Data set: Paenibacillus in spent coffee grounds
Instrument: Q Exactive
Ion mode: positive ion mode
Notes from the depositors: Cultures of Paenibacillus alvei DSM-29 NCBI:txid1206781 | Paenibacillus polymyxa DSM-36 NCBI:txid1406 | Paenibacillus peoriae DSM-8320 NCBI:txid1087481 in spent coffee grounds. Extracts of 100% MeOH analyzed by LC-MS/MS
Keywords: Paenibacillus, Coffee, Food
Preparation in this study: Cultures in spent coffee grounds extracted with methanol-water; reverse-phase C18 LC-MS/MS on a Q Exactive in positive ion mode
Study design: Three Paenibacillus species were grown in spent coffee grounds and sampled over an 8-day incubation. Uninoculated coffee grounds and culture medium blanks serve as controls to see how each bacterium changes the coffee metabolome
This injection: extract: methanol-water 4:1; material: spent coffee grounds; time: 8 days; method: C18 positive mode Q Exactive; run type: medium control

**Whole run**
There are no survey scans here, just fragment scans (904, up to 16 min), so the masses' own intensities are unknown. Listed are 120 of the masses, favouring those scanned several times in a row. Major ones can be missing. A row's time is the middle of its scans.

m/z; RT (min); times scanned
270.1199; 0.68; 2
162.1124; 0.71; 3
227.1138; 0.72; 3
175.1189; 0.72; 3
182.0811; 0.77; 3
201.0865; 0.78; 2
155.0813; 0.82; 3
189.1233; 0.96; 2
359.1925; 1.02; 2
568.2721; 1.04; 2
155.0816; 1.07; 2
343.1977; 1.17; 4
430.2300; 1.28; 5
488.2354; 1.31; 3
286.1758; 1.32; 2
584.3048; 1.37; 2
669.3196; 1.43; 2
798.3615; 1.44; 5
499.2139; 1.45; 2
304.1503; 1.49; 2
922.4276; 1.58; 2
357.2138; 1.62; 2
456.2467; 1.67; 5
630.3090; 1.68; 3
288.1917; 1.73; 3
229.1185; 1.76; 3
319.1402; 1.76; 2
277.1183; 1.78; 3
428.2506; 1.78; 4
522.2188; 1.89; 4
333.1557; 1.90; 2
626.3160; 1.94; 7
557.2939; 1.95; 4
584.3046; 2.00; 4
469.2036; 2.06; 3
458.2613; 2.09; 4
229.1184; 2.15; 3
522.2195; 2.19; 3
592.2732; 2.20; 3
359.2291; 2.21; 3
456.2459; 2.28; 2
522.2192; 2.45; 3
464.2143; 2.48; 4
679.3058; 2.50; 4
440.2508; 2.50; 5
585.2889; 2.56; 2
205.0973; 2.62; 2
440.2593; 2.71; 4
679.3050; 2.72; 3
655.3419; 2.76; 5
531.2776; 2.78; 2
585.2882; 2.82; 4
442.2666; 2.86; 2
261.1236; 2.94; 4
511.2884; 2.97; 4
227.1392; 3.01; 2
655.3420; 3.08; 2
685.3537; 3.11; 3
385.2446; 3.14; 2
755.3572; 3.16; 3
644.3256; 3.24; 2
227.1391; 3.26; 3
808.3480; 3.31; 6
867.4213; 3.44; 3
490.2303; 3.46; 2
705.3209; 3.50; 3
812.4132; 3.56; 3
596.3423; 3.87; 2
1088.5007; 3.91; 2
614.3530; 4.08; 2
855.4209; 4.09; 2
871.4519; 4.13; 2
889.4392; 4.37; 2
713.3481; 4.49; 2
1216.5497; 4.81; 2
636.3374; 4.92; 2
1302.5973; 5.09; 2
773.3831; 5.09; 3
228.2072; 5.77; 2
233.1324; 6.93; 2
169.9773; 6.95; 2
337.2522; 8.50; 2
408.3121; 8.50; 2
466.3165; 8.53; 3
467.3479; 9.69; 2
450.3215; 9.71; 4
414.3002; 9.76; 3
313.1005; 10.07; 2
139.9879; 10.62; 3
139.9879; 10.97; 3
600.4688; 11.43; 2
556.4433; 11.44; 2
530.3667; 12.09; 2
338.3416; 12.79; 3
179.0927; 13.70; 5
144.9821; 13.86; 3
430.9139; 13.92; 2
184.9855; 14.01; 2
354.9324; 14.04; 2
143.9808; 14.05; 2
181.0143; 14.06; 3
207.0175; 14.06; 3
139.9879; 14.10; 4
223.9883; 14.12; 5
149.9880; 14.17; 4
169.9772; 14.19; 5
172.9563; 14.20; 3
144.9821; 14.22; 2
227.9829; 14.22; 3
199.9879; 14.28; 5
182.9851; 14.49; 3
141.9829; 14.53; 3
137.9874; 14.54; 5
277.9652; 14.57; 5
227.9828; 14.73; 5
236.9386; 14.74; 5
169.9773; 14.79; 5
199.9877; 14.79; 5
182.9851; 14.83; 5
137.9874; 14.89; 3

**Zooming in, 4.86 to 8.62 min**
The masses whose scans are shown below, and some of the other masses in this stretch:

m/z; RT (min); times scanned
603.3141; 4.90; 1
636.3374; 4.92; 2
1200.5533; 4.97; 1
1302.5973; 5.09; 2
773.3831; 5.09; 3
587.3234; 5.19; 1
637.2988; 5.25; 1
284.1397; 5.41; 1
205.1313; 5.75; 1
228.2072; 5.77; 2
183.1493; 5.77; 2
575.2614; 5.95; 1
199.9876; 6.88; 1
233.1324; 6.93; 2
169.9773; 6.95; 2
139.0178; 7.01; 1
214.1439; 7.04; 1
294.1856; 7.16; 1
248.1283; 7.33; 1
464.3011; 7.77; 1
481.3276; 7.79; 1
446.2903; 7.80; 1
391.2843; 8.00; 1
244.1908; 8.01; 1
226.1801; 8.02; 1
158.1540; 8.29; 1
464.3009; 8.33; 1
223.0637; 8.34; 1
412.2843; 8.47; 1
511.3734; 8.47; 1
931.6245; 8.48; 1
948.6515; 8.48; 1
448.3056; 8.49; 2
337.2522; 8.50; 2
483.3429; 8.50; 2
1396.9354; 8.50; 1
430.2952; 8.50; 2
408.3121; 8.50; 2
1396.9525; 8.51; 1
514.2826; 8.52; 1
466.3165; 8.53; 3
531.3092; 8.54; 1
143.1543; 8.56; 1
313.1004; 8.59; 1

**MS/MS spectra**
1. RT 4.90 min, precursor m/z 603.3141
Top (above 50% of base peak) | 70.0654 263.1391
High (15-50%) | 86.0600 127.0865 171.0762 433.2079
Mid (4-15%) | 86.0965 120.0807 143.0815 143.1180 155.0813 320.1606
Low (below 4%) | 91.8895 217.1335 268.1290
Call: Assigned product ions: 263.1391 C14H19N2O3+, 70.0654 C4H8N+. Ion C29H43N6O8+, likely [M+H]+ of C29H42N6O8; structure open. Likely class: Carboxylic acids and derivatives.

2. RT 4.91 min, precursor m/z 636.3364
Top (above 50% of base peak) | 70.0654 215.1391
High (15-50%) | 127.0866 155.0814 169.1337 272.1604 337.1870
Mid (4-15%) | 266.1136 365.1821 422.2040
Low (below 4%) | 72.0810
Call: Assigned product ions: 215.1391 C10H19N2O3+, 127.0866 C6H11N2O+, 70.0654 C4H8N+. Ion C29H46N7O9+, likely [M+H]+ of C29H45N7O9; structure open. Likely class: Polypeptides.
Structure candidates for C29H45N7O9 [M+H]+, most likely first: CC(C)C(NC(=O)C1CCCN1C(=O)CNC(=O)C(NC(=O)C1CCCN1C(=O)CNC(=O)C1CCC(=O)N1)C(C)C)C(=O)O (in silico) 0.15 | something else 0.85

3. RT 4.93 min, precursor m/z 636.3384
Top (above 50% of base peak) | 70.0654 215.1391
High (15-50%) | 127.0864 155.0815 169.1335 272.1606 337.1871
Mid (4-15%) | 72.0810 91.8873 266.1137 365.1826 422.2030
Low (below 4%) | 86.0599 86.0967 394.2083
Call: Fragment formulas: 272.1606 C12H22N3O4+, 215.1391 C10H19N2O3+, 127.0864 C6H11N2O+, 70.0654 C4H8N+. Ion C29H46N7O9+, likely [M+H]+ of C29H45N7O9; structure open. Likely class: Polypeptides.
Structure candidates for C29H45N7O9 [M+H]+, most likely first: CC(C)C(NC(=O)C1CCCN1C(=O)CNC(=O)C(NC(=O)C1CCCN1C(=O)CNC(=O)C1CCC(=O)N1)C(C)C)C(=O)O (in silico) 0.15 | something else 0.85

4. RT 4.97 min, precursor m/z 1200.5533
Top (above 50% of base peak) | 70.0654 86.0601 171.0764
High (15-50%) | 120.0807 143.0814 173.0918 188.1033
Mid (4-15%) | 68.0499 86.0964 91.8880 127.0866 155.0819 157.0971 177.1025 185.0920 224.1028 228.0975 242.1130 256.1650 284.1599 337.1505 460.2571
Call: Low-mass fragments fit 173.0918 C7H13N2O3+, 171.0764 C7H11N2O3+, 143.0814 C6H11N2O2+, 86.0601 C4H8NO+, 70.0654 C4H8N+. No formula scored well. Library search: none.

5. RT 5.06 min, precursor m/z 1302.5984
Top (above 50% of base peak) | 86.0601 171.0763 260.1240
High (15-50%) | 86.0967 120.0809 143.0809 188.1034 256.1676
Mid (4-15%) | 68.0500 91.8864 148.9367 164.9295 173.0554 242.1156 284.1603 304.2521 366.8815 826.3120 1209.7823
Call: Low-mass fragments fit 173.0554 C6H9N2O4+, 171.0763 C7H11N2O3+, 120.0809 C8H10N+, 86.0967 C5H12N+, 86.0601 C4H8NO+. No formula scored well. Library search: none.

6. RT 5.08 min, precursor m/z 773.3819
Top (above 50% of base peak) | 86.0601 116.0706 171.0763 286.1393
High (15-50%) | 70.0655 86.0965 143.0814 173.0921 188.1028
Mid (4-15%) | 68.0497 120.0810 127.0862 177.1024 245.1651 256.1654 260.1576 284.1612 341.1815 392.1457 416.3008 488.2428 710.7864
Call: Ion C36H53N8O11+, likely [M+H]+ of C36H52N8O11; structure open. Likely class: Carboxylic acids and derivatives.

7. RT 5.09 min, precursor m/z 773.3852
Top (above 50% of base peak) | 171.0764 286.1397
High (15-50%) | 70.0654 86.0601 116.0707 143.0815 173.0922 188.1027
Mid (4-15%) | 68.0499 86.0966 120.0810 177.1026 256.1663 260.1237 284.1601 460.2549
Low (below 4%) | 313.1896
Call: Assigned product ions: 286.1397 C12H20N3O5+, 171.0764 C7H11N2O3+, 116.0707 C5H10NO2+, 86.0601 C4H8NO+. Ion C36H53N8O11+, likely [M+H]+ of C36H52N8O11; structure open. Likely class: Carboxylic acids and derivatives.

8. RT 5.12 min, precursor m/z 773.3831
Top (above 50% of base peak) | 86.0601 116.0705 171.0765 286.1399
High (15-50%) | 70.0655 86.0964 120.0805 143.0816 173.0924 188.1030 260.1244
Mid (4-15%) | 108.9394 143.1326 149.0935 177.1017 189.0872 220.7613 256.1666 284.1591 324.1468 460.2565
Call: Fragment formulas: 286.1399 C12H20N3O5+, 171.0765 C7H11N2O3+, 116.0705 C5H10NO2+, 86.0601 C4H8NO+. Ion C36H53N8O11+, likely [M+H]+ of C36H52N8O11; structure open. Likely class: Carboxylic acids and derivatives.

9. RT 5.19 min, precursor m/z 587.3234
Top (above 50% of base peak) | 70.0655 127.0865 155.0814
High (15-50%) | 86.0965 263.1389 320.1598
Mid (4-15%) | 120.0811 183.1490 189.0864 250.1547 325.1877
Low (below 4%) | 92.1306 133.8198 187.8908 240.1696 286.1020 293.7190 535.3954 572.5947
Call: Low-mass fragments fit 155.0814 C7H11N2O2+, 127.0865 C6H11N2O+, 120.0811 C8H10N+, 86.0965 C5H12N+, 70.0655 C4H8N+. No formula scored well. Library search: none.

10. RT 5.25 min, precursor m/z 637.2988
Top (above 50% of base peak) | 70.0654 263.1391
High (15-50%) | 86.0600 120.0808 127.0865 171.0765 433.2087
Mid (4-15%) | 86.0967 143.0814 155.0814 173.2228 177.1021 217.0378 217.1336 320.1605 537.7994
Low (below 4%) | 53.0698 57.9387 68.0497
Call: Peaks explained: 433.2087 C21H29N4O6+, 263.1391 C14H19N2O3+, 86.0600 C4H8NO+, 70.0654 C4H8N+. Ion C32H41N6O8+, likely [M+H]+ of C32H40N6O8; structure open.
Structure candidates for C32H40N6O8 [M+H]+, most likely first: NCC(=O)NC(Cc1ccccc1)C(=O)N1CC(O)CC1C(=O)NCC(=O)N1CCCC1C(=O)NC(Cc1ccccc1)C(=O)O (in silico) 0.16 | something else 0.84

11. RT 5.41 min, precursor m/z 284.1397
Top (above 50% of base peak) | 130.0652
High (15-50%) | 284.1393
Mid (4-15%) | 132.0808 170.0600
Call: Peaks explained: 170.0600 C11H8NO+, 132.0808 C9H10N+, 130.0652 C9H8N+. C16H17N3O2, seen as [M+H]+. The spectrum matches cyclo(L-Trp-L-Pro), O=C1NC(Cc2c[nH]c3ccccc23)C(=O)N2CCCC12 (MSI level 2). No standard was run, so an isomer is possible. Compound class: Organic acids and derivatives / Carboxylic acids and derivatives.

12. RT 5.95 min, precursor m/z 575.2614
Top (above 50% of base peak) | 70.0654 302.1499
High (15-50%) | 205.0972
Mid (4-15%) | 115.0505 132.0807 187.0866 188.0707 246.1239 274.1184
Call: Assigned ions: 302.1499 C16H20N3O3+, 205.0972 C11H13N2O2+, 70.0654 C4H8N+. Ion formula C30H35N6O6+; adduct and structure open. Likely class: Polypeptides.

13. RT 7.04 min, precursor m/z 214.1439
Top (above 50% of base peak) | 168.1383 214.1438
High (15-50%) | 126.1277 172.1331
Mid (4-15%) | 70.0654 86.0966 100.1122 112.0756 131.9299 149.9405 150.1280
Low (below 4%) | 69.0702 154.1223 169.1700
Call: Peaks explained: 172.1331 C9H18NO2+, 168.1383 C10H18NO+, 150.1280 C10H16N+, 126.1277 C8H16N+, 100.1122 C6H14N+, 86.0966 C5H12N+. Ion C11H20NO3+, likely [M+H]+ of C11H19NO3; structure open. Likely class: Carboxylic acids and derivatives.
Structure candidates for C11H19NO3 [M+H]+, most likely first: 4-methyl-2-[[(Z)-4-oxopent-2-en-2-yl]amino]pentanoic acid, CC(=O)C=C(C)NC(CC(C)C)C(=O)O 0.30 | CCC(C)C(NC(C)=CC(C)=O)C(=O)O (in silico) 0.03 | something else 0.67

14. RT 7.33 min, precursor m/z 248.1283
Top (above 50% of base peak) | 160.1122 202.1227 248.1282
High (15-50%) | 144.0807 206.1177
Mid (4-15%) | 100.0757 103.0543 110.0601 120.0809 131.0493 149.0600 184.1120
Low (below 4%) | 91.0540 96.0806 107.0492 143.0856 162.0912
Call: Peaks explained: 206.1177 C12H16NO2+, 202.1227 C13H16NO+, 160.1122 C11H14N+. Ion C14H18NO3+, likely [M+H]+ of C14H17NO3; structure open. Likely class: Carboxylic acids and derivatives.
Structure candidates for C14H17NO3 [M+H]+, most likely first: 2-(4-oxopent-2-en-2-ylamino)-3-phenylpropanoic acid, CC(=O)C=C(C)NC(Cc1ccccc1)C(=O)O 0.44 | something else 0.56

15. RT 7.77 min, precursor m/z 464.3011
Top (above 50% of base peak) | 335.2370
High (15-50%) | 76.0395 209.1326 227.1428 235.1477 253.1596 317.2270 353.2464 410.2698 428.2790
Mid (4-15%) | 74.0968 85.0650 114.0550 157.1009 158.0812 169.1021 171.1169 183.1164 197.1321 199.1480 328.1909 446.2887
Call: Neutral losses: 2 H2O to 428.2790, 3 H2O to 410.2698. Fragments: 335.2370 C24H31O+, 317.2270 C24H29+, 227.1428 C16H19O+. Tentatively 7-oxo-glycodeoxycholate, CC(CCC(=O)NCC(=O)O)C1CCC2C3C(=O)CC4CC(O)CCC4(C)C3CC(O)C12C or a related isomer (C26H41NO6, [M+H]+). Likely class: Steroids and steroid derivatives.
Structure candidates for C26H41NO6 [M+H]+, most likely first: 7-oxo-glycodeoxycholate, CC(CCC(=O)NCC(=O)O)C1CCC2C3C(=O)CC4CC(O)CCC4(C)C3CC(O)C12C 0.32 | something else 0.68

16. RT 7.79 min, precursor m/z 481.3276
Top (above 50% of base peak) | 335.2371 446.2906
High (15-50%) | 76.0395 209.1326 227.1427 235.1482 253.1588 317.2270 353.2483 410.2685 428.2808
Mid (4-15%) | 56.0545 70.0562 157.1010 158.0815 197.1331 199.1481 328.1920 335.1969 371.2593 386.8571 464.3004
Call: Comes out with scan 15, and together they fit one molecule, C26H41NO6, as [M+H]+ there and [M+NH4]+ here. The ion is then C26H45N2O6+.

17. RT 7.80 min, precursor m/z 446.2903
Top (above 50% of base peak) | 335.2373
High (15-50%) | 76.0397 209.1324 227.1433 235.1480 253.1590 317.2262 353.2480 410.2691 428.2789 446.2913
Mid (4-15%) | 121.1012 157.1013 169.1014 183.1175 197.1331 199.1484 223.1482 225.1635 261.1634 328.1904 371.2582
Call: Elutes with scan 15, and together they fit one molecule, C26H41NO6, as [M+H]+ there and [M+H-H2O]+ here. That would make the ion C26H40NO5+.

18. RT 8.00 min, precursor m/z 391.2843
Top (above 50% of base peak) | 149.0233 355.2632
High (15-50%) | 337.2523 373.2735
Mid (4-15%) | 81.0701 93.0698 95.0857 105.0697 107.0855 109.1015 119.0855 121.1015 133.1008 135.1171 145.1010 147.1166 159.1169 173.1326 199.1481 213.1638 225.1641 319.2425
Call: Ion formula C24H39O4+; adduct and structure open. Likely class: Steroids and steroid derivatives.

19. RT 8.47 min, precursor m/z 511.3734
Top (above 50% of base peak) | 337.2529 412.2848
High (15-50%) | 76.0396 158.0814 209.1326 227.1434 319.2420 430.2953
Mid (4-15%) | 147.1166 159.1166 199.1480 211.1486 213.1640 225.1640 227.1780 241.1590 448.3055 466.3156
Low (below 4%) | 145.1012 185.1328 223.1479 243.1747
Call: Fragments: 430.2953 C26H40NO4+, 412.2848 C26H38NO3+, 209.1326 C16H17+, 76.0396 C2H6NO2+. Ion C28H51N2O6+, likely [M+NH4]+ of C28H47NO6; structure open. Likely class: Steroids and steroid derivatives.

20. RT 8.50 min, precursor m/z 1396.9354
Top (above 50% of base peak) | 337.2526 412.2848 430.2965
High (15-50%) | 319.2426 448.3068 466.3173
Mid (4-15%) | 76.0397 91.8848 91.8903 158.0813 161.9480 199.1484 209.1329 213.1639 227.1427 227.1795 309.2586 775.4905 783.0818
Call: Low-mass fragments fit 158.0813 C7H12NO3+, 76.0397 C2H6NO2+. No formula scored well. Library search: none.

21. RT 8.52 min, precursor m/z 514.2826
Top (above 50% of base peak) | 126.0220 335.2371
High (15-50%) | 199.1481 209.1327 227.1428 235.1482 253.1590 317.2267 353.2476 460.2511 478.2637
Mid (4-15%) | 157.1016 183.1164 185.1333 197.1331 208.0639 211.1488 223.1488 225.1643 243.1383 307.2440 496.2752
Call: Neutral losses: 3 H2O to 460.2511. Fragments: 335.2371 C24H31O+, 126.0220 C2H8NO3S+. Tentatively 7-oxo-taurodeoxycholate, CC(CCC(=O)NCCS(=O)(=O)O)C1CCC2C3C(=O)CC4CC(O)CCC4(C)C3CC(O)C12C or a related isomer (C26H43NO7S, [M+H]+). Likely class: Steroids and steroid derivatives.
Structure candidates for C26H43NO7S [M+H]+, most likely first: 7-oxo-taurodeoxycholate, CC(CCC(=O)NCCS(=O)(=O)O)C1CCC2C3C(=O)CC4CC(O)CCC4(C)C3CC(O)C12C 0.44 | something else 0.56

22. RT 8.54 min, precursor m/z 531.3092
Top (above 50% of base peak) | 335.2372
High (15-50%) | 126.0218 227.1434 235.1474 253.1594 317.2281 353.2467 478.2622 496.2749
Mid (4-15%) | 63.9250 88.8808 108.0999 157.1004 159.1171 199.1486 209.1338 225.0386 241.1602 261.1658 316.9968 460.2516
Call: Comes out with scan 21, and together they fit one molecule, C26H43NO7S, as [M+H]+ there and [M+NH4]+ here. That would make the ion C26H47N2O7S+.

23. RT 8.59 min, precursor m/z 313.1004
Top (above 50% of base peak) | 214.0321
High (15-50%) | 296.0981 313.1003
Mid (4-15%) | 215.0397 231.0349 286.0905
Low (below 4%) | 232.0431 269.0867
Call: Peaks explained: 286.0905 C16H16NO2S+, 214.0321 C12H8NOS+. Tentative composition C17H17N2O2S+.

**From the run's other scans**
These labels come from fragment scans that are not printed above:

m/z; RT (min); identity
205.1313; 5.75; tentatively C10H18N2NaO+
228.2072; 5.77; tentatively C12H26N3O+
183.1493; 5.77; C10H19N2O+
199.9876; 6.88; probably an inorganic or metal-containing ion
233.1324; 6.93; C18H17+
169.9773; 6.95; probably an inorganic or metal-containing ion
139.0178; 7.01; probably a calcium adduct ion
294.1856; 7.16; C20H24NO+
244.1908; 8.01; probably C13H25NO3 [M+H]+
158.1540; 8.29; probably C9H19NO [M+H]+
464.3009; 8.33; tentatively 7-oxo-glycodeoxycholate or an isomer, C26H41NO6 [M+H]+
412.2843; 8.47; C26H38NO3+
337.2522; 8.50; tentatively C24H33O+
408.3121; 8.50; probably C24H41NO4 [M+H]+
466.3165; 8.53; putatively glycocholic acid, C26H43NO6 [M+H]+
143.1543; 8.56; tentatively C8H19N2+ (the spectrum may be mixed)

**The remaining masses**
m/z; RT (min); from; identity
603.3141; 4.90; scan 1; probably C29H42N6O8 [M+H]+
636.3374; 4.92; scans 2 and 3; probably C29H45N7O9 [M+H]+
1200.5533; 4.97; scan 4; unassigned
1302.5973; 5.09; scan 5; unassigned
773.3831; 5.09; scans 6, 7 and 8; probably C36H52N8O11 [M+H]+
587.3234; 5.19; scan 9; unassigned
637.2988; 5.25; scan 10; probably C32H40N6O8 [M+H]+
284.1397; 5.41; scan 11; putatively cyclo(L-Trp-L-Pro), C16H17N3O2 [M+H]+
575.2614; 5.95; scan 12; C30H35N6O6+
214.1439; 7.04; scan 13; probably C11H19NO3 [M+H]+
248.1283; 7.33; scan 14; probably C14H17NO3 [M+H]+
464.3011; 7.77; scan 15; tentatively 7-oxo-glycodeoxycholate or an isomer, C26H41NO6 [M+H]+
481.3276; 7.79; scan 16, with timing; probably [M+NH4]+ of the molecule that gives 464.3011 (tentatively 7-oxo-glycodeoxycholate or an isomer)
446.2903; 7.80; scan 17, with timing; probably [M+H-H2O]+ of the molecule that gives 464.3011 (tentatively 7-oxo-glycodeoxycholate or an isomer)
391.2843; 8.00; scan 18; C24H39O4+
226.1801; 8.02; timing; probably [M+H-H2O]+ of the molecule that gives 244.1908 (C13H25NO3)
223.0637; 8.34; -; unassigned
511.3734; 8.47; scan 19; probably C28H47NO6 [M+NH4]+
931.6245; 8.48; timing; probably [2M+H]+ of the molecule that gives 466.3165 (putatively glycocholic acid)
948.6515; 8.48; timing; probably [2M+NH4]+ of the molecule that gives 466.3165 (putatively glycocholic acid)
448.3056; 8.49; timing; probably [M+H-H2O]+ of the molecule that gives 466.3165 (putatively glycocholic acid)
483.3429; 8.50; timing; probably [M+NH4]+ of the molecule that gives 466.3165 (putatively glycocholic acid)
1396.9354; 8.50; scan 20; unassigned
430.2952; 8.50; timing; probably [M+H-2H2O]+ of the molecule that gives 466.3165 (putatively glycocholic acid)
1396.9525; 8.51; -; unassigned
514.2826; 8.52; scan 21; tentatively 7-oxo-taurodeoxycholate or an isomer, C26H43NO7S [M+H]+
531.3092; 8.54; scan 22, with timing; probably [M+NH4]+ of the molecule that gives 514.2826 (tentatively 7-oxo-taurodeoxycholate or an isomer)
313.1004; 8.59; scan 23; tentatively C17H17N2O2S+

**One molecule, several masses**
- At 7.77 min, 3 masses probably come from one molecule, tentatively 7-oxo-glycodeoxycholate or an isomer (C26H41NO6): 464.3011 [M+H]+, 481.3276 [M+NH4]+ and 446.2903 [M+H-H2O]+.
- At 8.01 min, 2 masses probably come from one molecule, C13H25NO3: 244.1908 [M+H]+ and 226.1801 [M+H-H2O]+.
- At 8.52 min, 2 masses probably come from one molecule, tentatively 7-oxo-taurodeoxycholate or an isomer (C26H43NO7S): 514.2826 [M+H]+ and 531.3092 [M+NH4]+.
- At 8.53 min, 6 masses probably come from one molecule, putatively glycocholic acid (C26H43NO6): 466.3165 [M+H]+, 483.3429 [M+NH4]+, 448.3056 [M+H-H2O]+, 430.2952 [M+H-2H2O]+, 931.6245 [2M+H]+ and 948.6515 [2M+NH4]+.